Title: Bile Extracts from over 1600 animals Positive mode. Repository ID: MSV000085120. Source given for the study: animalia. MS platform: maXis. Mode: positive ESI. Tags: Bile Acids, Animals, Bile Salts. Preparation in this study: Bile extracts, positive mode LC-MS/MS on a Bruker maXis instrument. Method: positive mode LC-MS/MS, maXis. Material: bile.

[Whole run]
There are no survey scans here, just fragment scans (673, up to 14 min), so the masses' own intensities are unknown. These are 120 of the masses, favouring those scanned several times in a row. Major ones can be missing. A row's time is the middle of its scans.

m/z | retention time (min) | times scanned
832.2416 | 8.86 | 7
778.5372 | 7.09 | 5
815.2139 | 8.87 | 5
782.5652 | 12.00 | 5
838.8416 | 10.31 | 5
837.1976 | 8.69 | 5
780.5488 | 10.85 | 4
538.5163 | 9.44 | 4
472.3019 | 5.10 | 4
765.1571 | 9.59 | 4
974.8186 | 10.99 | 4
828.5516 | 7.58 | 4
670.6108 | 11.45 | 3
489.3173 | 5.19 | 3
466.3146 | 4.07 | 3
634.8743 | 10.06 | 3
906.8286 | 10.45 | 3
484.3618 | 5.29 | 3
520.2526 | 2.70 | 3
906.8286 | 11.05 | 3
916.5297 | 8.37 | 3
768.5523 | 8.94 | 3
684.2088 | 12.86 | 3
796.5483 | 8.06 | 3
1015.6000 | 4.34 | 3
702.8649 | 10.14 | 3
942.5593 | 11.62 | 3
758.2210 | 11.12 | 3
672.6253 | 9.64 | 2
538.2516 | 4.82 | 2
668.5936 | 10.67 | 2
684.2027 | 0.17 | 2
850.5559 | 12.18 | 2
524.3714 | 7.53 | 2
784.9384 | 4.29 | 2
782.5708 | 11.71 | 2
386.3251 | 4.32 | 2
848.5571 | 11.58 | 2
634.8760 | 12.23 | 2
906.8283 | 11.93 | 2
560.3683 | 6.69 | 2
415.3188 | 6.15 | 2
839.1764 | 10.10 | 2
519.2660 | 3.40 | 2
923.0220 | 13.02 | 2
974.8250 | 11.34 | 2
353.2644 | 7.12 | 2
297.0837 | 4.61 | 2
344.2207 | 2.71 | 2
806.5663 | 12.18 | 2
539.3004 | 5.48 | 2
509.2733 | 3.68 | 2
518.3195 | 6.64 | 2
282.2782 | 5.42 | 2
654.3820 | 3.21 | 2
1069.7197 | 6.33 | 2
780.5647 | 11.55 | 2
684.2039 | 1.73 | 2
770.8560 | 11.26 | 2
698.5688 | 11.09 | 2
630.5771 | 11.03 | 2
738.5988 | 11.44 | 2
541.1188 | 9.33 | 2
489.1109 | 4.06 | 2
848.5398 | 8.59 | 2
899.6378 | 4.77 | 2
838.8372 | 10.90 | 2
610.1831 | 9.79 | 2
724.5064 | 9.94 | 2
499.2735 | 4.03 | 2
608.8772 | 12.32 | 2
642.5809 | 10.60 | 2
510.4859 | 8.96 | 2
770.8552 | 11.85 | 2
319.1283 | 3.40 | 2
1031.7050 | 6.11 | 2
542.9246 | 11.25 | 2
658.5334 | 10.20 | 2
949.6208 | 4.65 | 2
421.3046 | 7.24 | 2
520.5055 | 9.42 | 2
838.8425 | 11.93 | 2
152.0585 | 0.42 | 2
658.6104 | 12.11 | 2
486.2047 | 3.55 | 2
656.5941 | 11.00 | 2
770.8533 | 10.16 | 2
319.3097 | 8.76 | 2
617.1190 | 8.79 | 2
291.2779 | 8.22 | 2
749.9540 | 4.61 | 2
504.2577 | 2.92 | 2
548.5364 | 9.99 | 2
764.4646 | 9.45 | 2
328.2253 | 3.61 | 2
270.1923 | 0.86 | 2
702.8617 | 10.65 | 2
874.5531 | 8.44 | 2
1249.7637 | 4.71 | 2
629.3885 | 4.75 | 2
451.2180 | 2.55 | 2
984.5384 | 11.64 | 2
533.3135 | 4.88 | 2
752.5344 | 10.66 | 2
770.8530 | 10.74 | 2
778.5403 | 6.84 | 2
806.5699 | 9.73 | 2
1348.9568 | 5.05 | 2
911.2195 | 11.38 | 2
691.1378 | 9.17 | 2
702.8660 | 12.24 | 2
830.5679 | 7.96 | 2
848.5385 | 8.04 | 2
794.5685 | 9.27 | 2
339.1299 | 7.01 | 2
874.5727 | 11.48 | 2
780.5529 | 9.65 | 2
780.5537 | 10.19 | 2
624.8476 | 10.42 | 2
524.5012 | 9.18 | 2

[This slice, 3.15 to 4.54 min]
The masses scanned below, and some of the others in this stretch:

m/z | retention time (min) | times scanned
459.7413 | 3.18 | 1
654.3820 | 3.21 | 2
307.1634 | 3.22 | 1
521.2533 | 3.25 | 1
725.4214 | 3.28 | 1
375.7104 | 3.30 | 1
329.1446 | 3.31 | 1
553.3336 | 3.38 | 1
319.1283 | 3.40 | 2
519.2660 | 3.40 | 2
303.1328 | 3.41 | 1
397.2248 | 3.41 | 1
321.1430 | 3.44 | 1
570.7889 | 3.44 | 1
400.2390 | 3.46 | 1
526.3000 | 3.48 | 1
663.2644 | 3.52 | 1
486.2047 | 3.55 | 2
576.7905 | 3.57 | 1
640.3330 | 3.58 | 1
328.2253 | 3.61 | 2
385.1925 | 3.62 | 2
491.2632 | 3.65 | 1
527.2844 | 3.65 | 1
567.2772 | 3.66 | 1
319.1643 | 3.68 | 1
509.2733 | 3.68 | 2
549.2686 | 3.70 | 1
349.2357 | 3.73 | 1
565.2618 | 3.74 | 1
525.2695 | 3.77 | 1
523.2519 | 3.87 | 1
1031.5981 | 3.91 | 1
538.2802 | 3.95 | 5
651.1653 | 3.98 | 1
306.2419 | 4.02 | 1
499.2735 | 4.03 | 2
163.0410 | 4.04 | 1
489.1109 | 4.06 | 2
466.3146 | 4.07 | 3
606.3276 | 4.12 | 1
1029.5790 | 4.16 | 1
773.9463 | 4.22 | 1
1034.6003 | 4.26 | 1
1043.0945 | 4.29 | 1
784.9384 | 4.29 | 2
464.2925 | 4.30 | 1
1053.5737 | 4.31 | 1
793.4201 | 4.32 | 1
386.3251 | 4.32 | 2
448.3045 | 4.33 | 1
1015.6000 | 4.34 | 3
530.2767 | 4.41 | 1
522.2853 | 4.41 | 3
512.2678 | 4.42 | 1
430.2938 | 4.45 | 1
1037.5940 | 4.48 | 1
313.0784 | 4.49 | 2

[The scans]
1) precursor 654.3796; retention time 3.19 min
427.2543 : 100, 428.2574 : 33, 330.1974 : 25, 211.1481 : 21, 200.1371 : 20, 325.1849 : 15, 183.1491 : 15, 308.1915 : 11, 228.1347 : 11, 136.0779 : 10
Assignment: Tentatively CCC(C)C(NC(=O)C(N)CC(N)=O)C(=O)N1CCCC1C(=O)N1CCCC1C(=O)NC(CC(C)C)C(=O)NC(C(=O)O)C(C)O or a related isomer (C30H51N7O9, [M+H]+). (p = 0.52). Likely class: Polypeptides.
Ranked candidates for C30H51N7O9 [M+H]+:
  37% CCC(C)C(NC(=O)C(N)CC(N)=O)C(=O)N1CCCC1C(=O)N1CCCC1C(=O)NC(CC(C)C)C(=O)NC(C(=O)O)C(C)O
  6% CC(C)CC(NC(=O)C1CCCN1C(=O)C1CCCN1C(=O)C(CC(C)C)NC(=O)C(N)CC(N)=O)C(=O)NC(C(=O)O)C(C)O
  57% other
Peak assignments:
  308.1915 C11H26N5O5+
  228.1347 C10H18N3O3+
  211.1481 C16H19+
  183.1491 C10H19N2O+

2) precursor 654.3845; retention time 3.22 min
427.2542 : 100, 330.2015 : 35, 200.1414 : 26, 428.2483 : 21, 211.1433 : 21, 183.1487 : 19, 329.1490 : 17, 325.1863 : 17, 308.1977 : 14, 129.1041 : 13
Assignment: Tentatively CCC(C)C(NC(=O)C(N)CC(N)=O)C(=O)N1CCCC1C(=O)N1CCCC1C(=O)NC(CC(C)C)C(=O)NC(C(=O)O)C(C)O or a related isomer (C30H51N7O9, [M+H]+). A better scan would help confirm this. (p = 0.51).
Ranked candidates for C30H51N7O9 [M+H]+:
  27% CCC(C)C(NC(=O)C(N)CC(N)=O)C(=O)N1CCCC1C(=O)N1CCCC1C(=O)NC(CC(C)C)C(=O)NC(C(=O)O)C(C)O
  4% CC(C)CC(NC(=O)C1CCCN1C(=O)C1CCCN1C(=O)C(CC(C)C)NC(=O)C(N)CC(N)=O)C(=O)NC(C(=O)O)C(C)O
  69% other
Peak assignments:
  308.1977 C16H26N3O3+
  211.1433 C11H19N2O2+
  183.1487 C10H19N2O+

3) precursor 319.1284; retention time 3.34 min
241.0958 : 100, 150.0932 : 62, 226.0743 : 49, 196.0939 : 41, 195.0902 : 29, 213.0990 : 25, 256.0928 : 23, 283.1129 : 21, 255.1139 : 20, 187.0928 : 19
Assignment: Ion formula probably C16H19N2O5+. Another ion of the same compound would help confirm this.

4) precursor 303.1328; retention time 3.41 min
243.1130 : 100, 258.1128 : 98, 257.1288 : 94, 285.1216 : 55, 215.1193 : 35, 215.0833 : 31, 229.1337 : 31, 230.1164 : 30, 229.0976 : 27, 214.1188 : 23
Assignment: Ion formula C16H19N2O4+; adduct and structure open. (p = 1.00).
Peak assignments:
  285.1216 C16H17N2O3+ (H2O lost)
  258.1128 C15H16NO3+ (CH3NO lost)
  257.1288 C15H17N2O2+ (CH2O2 lost)
  243.1130 C14H15N2O2+ (C2H4O2 lost)
  230.1164 C14H16NO2+ (C2H3NO2 lost)
  229.1337 C14H17N2O+ (C2H2O3 lost)
  229.0976 C13H13N2O2+ (C3H6O2 lost)
  215.1193 C13H15N2O+ (C3H4O3 lost)
  215.0833 C12H11N2O2+ (C4H8O2 lost)

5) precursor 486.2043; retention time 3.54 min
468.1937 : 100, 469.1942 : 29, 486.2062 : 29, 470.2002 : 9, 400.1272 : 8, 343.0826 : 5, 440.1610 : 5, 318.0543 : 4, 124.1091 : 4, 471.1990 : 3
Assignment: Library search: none. Candidate ion formulas, none certain: C25H32N3O5S+, score 0.21. Losses from the precursor: H2O to 468.1937.

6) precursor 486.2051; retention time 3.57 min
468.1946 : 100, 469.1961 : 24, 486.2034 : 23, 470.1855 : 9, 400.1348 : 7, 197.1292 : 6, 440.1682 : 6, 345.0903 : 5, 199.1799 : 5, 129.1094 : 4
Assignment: Formula C23H25F2N7O3 ([M+H]+), rings plus double bonds: 14. No structure assigned.
Peak assignments:
  486.2034 C23H26F2N7O3+ precursor
  468.1946 C23H24F2N7O2+ (H2O lost)
  440.1682 C21H20F2N7O2+ (C2H6O lost)
  345.0903 C15H11F2N6O2+ (C8H15NO lost)

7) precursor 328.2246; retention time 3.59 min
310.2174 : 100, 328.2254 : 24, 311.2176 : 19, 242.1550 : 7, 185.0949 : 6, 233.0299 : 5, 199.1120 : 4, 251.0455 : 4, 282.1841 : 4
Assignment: Ion formula probably C21H30NO2+. (p = 0.90).
Ranked candidates for C21H29NO2 [M+H]+:
  18% butorphanol, Oc1ccc2c(c1)C13CCCCC1(O)C(C2)N(CC1CCC1)CC3
  82% other
Peak assignments:
  328.2254 C21H30NO2+ precursor
  310.2174 C21H28NO+ (H2O lost)
  242.1550 C16H20NO+ (C5H10O lost)
  199.1120 C14H15O+ (C7H15NO lost)
  185.0949 C13H13O+ (C8H17NO lost)

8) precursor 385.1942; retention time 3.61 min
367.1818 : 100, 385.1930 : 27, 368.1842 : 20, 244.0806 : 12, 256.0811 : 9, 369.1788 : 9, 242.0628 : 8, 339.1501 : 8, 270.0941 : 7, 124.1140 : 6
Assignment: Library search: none. Candidate ion formulas, none certain: C22H29N2O2S+, score 0.19.

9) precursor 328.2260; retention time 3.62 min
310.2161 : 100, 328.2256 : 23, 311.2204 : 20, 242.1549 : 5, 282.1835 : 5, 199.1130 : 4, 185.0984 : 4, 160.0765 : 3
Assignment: Level 3: C21H29NO2 | [M+H]+ | butorphanol or isomer | Oc1ccc2c(c1)C13CCCCC1(O)C(C2)N(CC1CCC1)CC3. Belongs to Benzenoids / Phenanthrenes and derivatives.
Peak assignments:
  328.2256 C21H30NO2+ precursor
  310.2161 C21H28NO+ (H2O lost)
  282.1835 C19H24NO+ (C2H6O lost)
  242.1549 C16H20NO+ (C5H10O lost)
  199.1130 C14H15O+ (C7H15NO lost)
  160.0765 C10H10NO+ (C11H20O lost)

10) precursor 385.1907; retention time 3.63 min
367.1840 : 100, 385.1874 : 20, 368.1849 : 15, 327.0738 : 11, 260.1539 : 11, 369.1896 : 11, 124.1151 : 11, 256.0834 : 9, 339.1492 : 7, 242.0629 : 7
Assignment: Formula C22H25FN2O3 ([M+H]+), rings plus double bonds: 11. No structure assigned.
Peak assignments:
  367.1840 C22H24FN2O2+ (H2O lost)
  339.1492 C20H20FN2O2+ (C2H6O lost)
  242.0629 C14H9FNO2+ (C8H17NO lost)

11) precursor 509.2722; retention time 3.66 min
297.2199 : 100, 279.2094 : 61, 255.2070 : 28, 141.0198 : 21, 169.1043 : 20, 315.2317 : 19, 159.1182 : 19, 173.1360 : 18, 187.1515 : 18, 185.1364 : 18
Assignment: Ion formula C27H41O9+; adduct and structure open. Much of the strong signal is not assigned to this ion.

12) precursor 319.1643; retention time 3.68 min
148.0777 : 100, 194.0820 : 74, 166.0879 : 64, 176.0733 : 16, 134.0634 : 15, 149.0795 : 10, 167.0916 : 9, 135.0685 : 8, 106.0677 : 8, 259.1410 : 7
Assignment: Ion formula probably C17H23N2O4+. The call may need more than this one scan.

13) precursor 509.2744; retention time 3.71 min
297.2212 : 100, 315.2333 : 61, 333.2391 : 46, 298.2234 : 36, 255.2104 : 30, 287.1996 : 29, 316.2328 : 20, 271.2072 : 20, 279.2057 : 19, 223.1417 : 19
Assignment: Ion formula probably C27H41O9+. Another ion of the same compound would help confirm this. Much of the strong signal is not assigned to this ion.

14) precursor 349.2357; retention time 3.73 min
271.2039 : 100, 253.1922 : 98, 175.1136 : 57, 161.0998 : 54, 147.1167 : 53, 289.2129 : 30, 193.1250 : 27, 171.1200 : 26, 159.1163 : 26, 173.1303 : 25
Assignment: Ion formula C21H33O4+; adduct and structure open. Possibly formed in the source. Much of the strong signal is not assigned to this ion.

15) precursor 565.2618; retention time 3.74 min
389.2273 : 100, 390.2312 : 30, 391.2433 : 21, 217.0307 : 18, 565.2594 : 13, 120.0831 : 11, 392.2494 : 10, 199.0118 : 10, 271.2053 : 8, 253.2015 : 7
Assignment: Ion formula probably C27H42NaO11+. (p = 0.55).
Peak assignments:
  565.2594 C27H42NaO11+ precursor
  391.2433 C21H36NaO5+ (C6H6O6 lost)
  389.2273 C21H34NaO5+ (C6H8O6 lost)
  217.0307 C6H10NaO7+

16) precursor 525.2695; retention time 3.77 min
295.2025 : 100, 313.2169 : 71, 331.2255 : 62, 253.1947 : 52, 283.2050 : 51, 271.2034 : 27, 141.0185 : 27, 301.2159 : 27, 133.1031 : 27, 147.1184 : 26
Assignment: Ion C27H41O10+, likely [M+H]+ of C27H40O10; structure open.

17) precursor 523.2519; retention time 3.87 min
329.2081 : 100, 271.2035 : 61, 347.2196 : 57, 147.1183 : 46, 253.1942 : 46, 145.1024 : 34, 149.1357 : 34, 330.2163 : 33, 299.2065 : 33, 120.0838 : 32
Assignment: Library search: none. Formula: undetermined. Losses from the precursor: C6H8O6 to 347.2196. By mass alone: 147.1183 C11H15+, 145.1024 C11H13+.

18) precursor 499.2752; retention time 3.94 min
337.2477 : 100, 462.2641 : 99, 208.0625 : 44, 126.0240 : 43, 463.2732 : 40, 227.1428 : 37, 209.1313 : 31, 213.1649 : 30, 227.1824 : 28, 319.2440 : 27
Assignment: Ion formula probably C26H43O7S+. Another ion of the same compound would help confirm this.

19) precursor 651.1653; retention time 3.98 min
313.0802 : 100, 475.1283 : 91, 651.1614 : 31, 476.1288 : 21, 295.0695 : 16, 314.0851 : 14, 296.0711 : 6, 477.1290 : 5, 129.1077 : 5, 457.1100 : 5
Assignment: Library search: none. Candidate ion formulas, none certain: C28H31N2O16+, score 0.18.

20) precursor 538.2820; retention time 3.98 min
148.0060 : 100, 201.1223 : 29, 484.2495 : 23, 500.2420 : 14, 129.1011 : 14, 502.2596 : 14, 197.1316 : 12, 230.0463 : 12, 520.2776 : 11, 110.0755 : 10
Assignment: [M+Na]+ of C26H45NO7S; probably Taurocholic acid, CC(CCC(=O)NCCS(=O)(=O)O)C1CCC2C3C(O)CC4CC(O)CCC4(C)C3CC(O)C12C or a near isomer. (p = 0.87). Likely class: Steroids and steroid derivatives. A better scan would help confirm this.
Ranked candidates for C26H45NO7S [M+Na]+:
  25% Taurocholic acid, CC(CCC(=O)NCCS(=O)(=O)O)C1CCC2C3C(O)CC4CC(O)CCC4(C)C3CC(O)C12C
  8% CC(CCC(=O)NCCS(=O)(=O)O)C1CCC2C3(O)CCC4CC(O)CCC4(C)C3CC(O)C12C
  6% CC(CCC(=O)NCCS(=O)(=O)O)C1CCC2C3CC(O)C4CC(O)CCC4(C)C3CC(O)C12C
  5% CC(CCC(=O)NCCS(=O)(=O)O)C1CCC2C3C(O)CC4CC(O)CCC4(C)C3(O)CCC12C
  5% CC(CCC(=O)NCCS(=O)(=O)O)C1CCC2C3C(O)CC4CC(O)CCC4(C)C3C(O)CC12C
  51% other
Peak assignments:
  148.0060 C4H6NO3S+

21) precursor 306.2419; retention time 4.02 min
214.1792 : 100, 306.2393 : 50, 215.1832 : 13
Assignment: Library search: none. Candidate ion formulas, none certain: C19H32NO2+, score 0.60. If right, neutral C19H31NO2, [M+H]+.

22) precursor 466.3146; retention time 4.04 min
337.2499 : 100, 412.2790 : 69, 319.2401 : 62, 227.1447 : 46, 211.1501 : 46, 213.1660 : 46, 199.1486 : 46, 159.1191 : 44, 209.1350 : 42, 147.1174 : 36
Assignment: Likely glycocholic acid, CC(CCC(=O)NCC(=O)O)C1CCC2C3C(O)CC4CC(O)CCC4(C)C3CC(O)C12C (C26H43NO6, [M+H]+).

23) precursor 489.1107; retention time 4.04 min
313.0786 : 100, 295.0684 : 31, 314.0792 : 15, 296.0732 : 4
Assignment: Ion formula probably C20H20F3N2O9+. (p = 0.53).
Ranked candidates for C20H19F3N2O9 [M+H]+:
  14% Cc1c(Nc2ncc(O)cc2C(=O)OC2OC(C(=O)O)C(O)C(O)C2O)cccc1C(F)(F)F
  86% other

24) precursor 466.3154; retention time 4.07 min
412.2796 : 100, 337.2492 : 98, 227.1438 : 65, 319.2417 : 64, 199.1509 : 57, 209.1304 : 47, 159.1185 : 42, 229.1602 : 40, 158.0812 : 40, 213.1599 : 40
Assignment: Ion formula C26H44NO6+; adduct and structure open. A better scan would help confirm this.

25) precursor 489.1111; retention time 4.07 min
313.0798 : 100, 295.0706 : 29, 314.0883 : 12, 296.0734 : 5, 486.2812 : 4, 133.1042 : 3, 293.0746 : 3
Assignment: Ion formula probably C20H20F3N2O9+. (p = 0.53). Likely class: Organooxygen compounds.
Ranked candidates for C20H19F3N2O9 [M+H]+:
  14% Cc1c(Nc2ncc(O)cc2C(=O)OC2OC(C(=O)O)C(O)C(O)C2O)cccc1C(F)(F)F
  86% other
Peak assignments:
  313.0798 C14H12F3N2O3+ (C6H8O6 lost)

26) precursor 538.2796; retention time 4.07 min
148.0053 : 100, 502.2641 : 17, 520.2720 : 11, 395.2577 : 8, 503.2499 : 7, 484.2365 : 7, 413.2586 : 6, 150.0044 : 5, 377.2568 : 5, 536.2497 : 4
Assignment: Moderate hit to Taurocholic acid, OC1CC2C(C(O)CC3CC(O)CCC32C)C2CCC(C(C)CCC(=O)NCCS(=O)(=O)O)C12C; C26H45NO7S as [M+Na]+. The formula is firmer than the structure. Ambiguous: taurohyocholic acid (CC(CCC(=O)NCCS(=O)(=O)O)C1CCC2C3C(O)C(O)C4CC(O)CCC4(C)C3CCC12C) fits too.
Peak assignments:
  520.2720 C26H43NNaO6S+ (H2O lost)

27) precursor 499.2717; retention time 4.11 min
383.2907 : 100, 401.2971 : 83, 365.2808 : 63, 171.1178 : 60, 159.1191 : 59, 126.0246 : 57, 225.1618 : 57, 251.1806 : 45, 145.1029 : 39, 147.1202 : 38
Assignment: Ion formula C26H43O7S+; adduct and structure open. (p = 0.92). Likely class: Steroids and steroid derivatives. A better scan would help confirm this.
Peak assignments:
  251.1806 C19H23+
  171.1178 C13H15+
  159.1191 C9H19S+
  147.1202 C8H19S+

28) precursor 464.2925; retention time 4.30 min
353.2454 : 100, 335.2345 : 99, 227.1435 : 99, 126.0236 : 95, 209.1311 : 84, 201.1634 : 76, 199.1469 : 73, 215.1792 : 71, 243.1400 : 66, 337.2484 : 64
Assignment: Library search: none. Formula: undetermined.

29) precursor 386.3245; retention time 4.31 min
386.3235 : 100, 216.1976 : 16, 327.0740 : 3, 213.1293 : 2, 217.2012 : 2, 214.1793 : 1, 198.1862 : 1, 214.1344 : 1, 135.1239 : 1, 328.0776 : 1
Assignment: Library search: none. Candidate ion formulas, none certain: C22H44NO4+, score 0.62. Under C22H44NO4+: assigned ions: 216.1976 C12H26NO2+, 214.1793 C12H24NO2+, 198.1862 C12H24NO+.

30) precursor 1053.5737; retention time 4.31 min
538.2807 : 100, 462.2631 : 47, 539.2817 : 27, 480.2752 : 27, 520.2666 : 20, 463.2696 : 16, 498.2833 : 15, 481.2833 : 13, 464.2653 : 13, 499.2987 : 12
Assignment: Ion formula C52H90N2NaO14S2+; adduct and structure open. Much of the strong signal is not assigned to this ion.

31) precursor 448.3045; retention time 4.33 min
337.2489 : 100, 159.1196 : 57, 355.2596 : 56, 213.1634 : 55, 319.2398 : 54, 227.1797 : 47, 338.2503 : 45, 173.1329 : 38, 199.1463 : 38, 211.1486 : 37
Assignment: Ion formula C26H42NO5+; adduct and structure open. A better scan would help confirm this.

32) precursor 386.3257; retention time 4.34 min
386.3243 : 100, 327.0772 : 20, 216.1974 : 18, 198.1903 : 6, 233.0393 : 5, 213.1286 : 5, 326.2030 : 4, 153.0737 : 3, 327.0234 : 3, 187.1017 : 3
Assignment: Ion formula probably C22H44NO4+.

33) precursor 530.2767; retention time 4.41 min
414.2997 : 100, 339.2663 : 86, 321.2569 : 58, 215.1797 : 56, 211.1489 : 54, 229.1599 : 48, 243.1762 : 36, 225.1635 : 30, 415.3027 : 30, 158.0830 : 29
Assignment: [M+H]+ of C26H43NO8S; probably glycodeoxycholic acid 3-sulfate, CC(CCC(=O)NCC(=O)O)C1CCC2C3CCC4CC(OS(=O)(=O)O)CCC4(C)C3CC(O)C12C or a near isomer. (p = 0.77). Likely class: Steroids and steroid derivatives.
Ranked candidates for C26H43NO8S [M+H]+:
  16% glycodeoxycholic acid 3-sulfate, CC(CCC(=O)NCC(=O)O)C1CCC2C3CCC4CC(OS(=O)(=O)O)CCC4(C)C3CC(O)C12C
  6% CC(CCC(=O)NCC(=O)O)C1CCC2C3C(O)CC4CC(OS(=O)(=O)O)CCC4(C)C3CCC12C
  78% other
Peak assignments:
  339.2663 C24H35O+
  321.2569 C24H33+
  229.1599 C16H21O+
  225.1635 C17H21+
  215.1797 C16H23+
  211.1489 C16H19+

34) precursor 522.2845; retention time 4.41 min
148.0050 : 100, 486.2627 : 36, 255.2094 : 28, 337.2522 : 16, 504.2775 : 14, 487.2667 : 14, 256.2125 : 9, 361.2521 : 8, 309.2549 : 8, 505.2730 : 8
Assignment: Ion C26H45NNaO6S+, likely [M+Na]+ of C26H45NO6S; structure open. (p = 1.00).
Ranked candidates for C26H45NO6S [M+Na]+:
  25% Taurochenodeoxycholic acid, CC(CCC(=O)NCCS(=O)(=O)O)C1CCC2C3C(O)CC4CC(O)CCC4(C)C3CCC12C
  9% Taurodeoxycholic acid, CC(CCC(=O)NCCS(=O)(=O)O)C1CCC2C3CCC4CC(O)CCC4(C)C3CC(O)C12C
  3% CC(CCC(=O)NCCS(=O)(=O)O)C1(O)CCC2C3C(O)CC4CCCCC4(C)C3CCC21C (in silico)
  63% other
Peak assignments:
  504.2775 C26H43NNaO5S+ (H2O lost)
  148.0050 C2H7NNaO3S+

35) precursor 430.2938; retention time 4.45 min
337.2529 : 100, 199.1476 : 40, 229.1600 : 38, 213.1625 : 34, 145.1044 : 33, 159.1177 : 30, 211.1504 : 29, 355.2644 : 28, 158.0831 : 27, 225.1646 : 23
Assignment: Ion formula C26H40NO4+; adduct and structure open.

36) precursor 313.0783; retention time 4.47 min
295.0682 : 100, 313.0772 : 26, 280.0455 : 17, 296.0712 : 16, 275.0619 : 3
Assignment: Likely 5-Hydroxyflunixin, Cc1c(Nc2ncc(O)cc2C(=O)O)cccc1C(F)(F)F (C14H11F3N2O3, [M+H]+). (p = 0.90).
Ranked candidates for C14H11F3N2O3 [M+H]+:
  90% 5-Hydroxyflunixin, Cc1c(Nc2ncc(O)cc2C(=O)O)cccc1C(F)(F)F
  10% other
Peak assignments:
  313.0772 C14H12F3N2O3+ precursor
  295.0682 C14H10F3N2O2+ (H2O lost)

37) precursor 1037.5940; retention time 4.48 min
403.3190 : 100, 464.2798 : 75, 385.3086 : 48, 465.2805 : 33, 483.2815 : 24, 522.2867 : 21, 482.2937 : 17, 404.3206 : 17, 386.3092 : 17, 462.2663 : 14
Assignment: [2M+H]+ of C26H46O8S; probably CC(CCC(CCO)OS(=O)(=O)O)C1CCC2C3C(O)CC4CC(O)CCC4(C)C3CC(O)C12C or a near isomer. (p = 0.77). Likely class: Steroids and steroid derivatives. Another ion of the same compound would help confirm this.
Peak assignments:
  403.3190 C26H43O3+
  385.3086 C26H41O2+

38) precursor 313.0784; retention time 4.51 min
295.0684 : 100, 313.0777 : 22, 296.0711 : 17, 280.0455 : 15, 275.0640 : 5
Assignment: Likely 5-Hydroxyflunixin, Cc1c(Nc2ncc(O)cc2C(=O)O)cccc1C(F)(F)F (C14H11F3N2O3, [M+H]+). (p = 0.90). Likely class: Benzene and substituted derivatives.
Ranked candidates for C14H11F3N2O3 [M+H]+:
  90% 5-Hydroxyflunixin, Cc1c(Nc2ncc(O)cc2C(=O)O)cccc1C(F)(F)F
  10% other
Peak assignments:
  313.0777 C14H12F3N2O3+ precursor
  295.0684 C14H10F3N2O2+ (H2O lost)

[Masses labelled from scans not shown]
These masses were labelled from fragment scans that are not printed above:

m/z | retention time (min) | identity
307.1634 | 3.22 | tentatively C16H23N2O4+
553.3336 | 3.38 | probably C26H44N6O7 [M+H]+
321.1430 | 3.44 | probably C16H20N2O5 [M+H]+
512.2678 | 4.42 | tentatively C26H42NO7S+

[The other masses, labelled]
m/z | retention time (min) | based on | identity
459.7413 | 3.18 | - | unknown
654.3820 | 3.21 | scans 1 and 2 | tentatively CCC(C)C(NC(=O)C(N)CC(N)=O)C(=O)N1CCCC1C(=O)N1CCCC1C(=O)NC(CC(C)C)C(=O)NC(C(=O)O)C(C)O or an isomer, C30H51N7O9 [M+H]+
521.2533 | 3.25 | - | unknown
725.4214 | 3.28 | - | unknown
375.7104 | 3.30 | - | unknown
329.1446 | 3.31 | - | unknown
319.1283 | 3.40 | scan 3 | tentatively C16H19N2O5+
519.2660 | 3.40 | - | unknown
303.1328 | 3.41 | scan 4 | C16H19N2O4+
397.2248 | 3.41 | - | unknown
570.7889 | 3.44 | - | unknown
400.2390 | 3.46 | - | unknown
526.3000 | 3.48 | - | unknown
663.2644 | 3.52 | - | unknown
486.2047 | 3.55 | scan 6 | probably C23H25F2N7O3 [M+H]+
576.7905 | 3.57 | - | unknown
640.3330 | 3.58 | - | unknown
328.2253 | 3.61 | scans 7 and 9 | tentatively butorphanol or an isomer, C21H29NO2 [M+H]+
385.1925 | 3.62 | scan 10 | probably C22H25FN2O3 [M+H]+
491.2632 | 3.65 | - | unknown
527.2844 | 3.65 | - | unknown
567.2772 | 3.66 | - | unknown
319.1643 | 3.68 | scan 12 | tentatively C17H23N2O4+
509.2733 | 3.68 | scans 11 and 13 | probably C27H41O9+ (the spectrum may be mixed)
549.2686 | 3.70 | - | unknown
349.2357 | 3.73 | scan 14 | probably C21H33O4+ (the spectrum may be mixed)
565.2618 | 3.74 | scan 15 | tentatively C27H42NaO11+
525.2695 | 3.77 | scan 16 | probably C27H40O10 [M+H]+
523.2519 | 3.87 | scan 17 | unknown
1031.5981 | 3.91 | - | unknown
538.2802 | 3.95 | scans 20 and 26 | likely Taurocholic acid or an isomer, C26H45NO7S [M+Na]+
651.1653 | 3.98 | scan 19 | unknown
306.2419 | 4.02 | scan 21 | unknown
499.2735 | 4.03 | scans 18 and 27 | tentatively C26H43O7S+
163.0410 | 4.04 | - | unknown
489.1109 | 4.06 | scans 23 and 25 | tentatively C20H20F3N2O9+
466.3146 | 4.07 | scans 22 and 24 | likely glycocholic acid, C26H43NO6 [M+H]+
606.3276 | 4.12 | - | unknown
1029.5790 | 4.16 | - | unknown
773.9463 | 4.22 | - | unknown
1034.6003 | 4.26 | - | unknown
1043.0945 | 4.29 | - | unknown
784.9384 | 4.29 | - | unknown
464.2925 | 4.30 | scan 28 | unknown
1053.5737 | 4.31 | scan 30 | probably C52H90N2NaO14S2+ (the spectrum may be mixed)
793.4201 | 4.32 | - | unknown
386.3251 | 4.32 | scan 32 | tentatively C22H44NO4+
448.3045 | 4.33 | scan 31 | probably C26H42NO5+
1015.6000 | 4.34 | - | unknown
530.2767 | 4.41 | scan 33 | likely glycodeoxycholic acid 3-sulfate or an isomer, C26H43NO8S [M+H]+
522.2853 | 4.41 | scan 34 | probably C26H45NO6S [M+Na]+
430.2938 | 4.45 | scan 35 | probably C26H40NO4+
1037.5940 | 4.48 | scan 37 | likely CC(CCC(CCO)OS(=O)(=O)O)C1CCC2C3C(O)CC4CC(O)CCC4(C)C3CC(O)C12C or an isomer, C26H46O8S [2M+H]+
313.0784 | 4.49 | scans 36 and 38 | likely 5-Hydroxyflunixin, C14H11F3N2O3 [M+H]+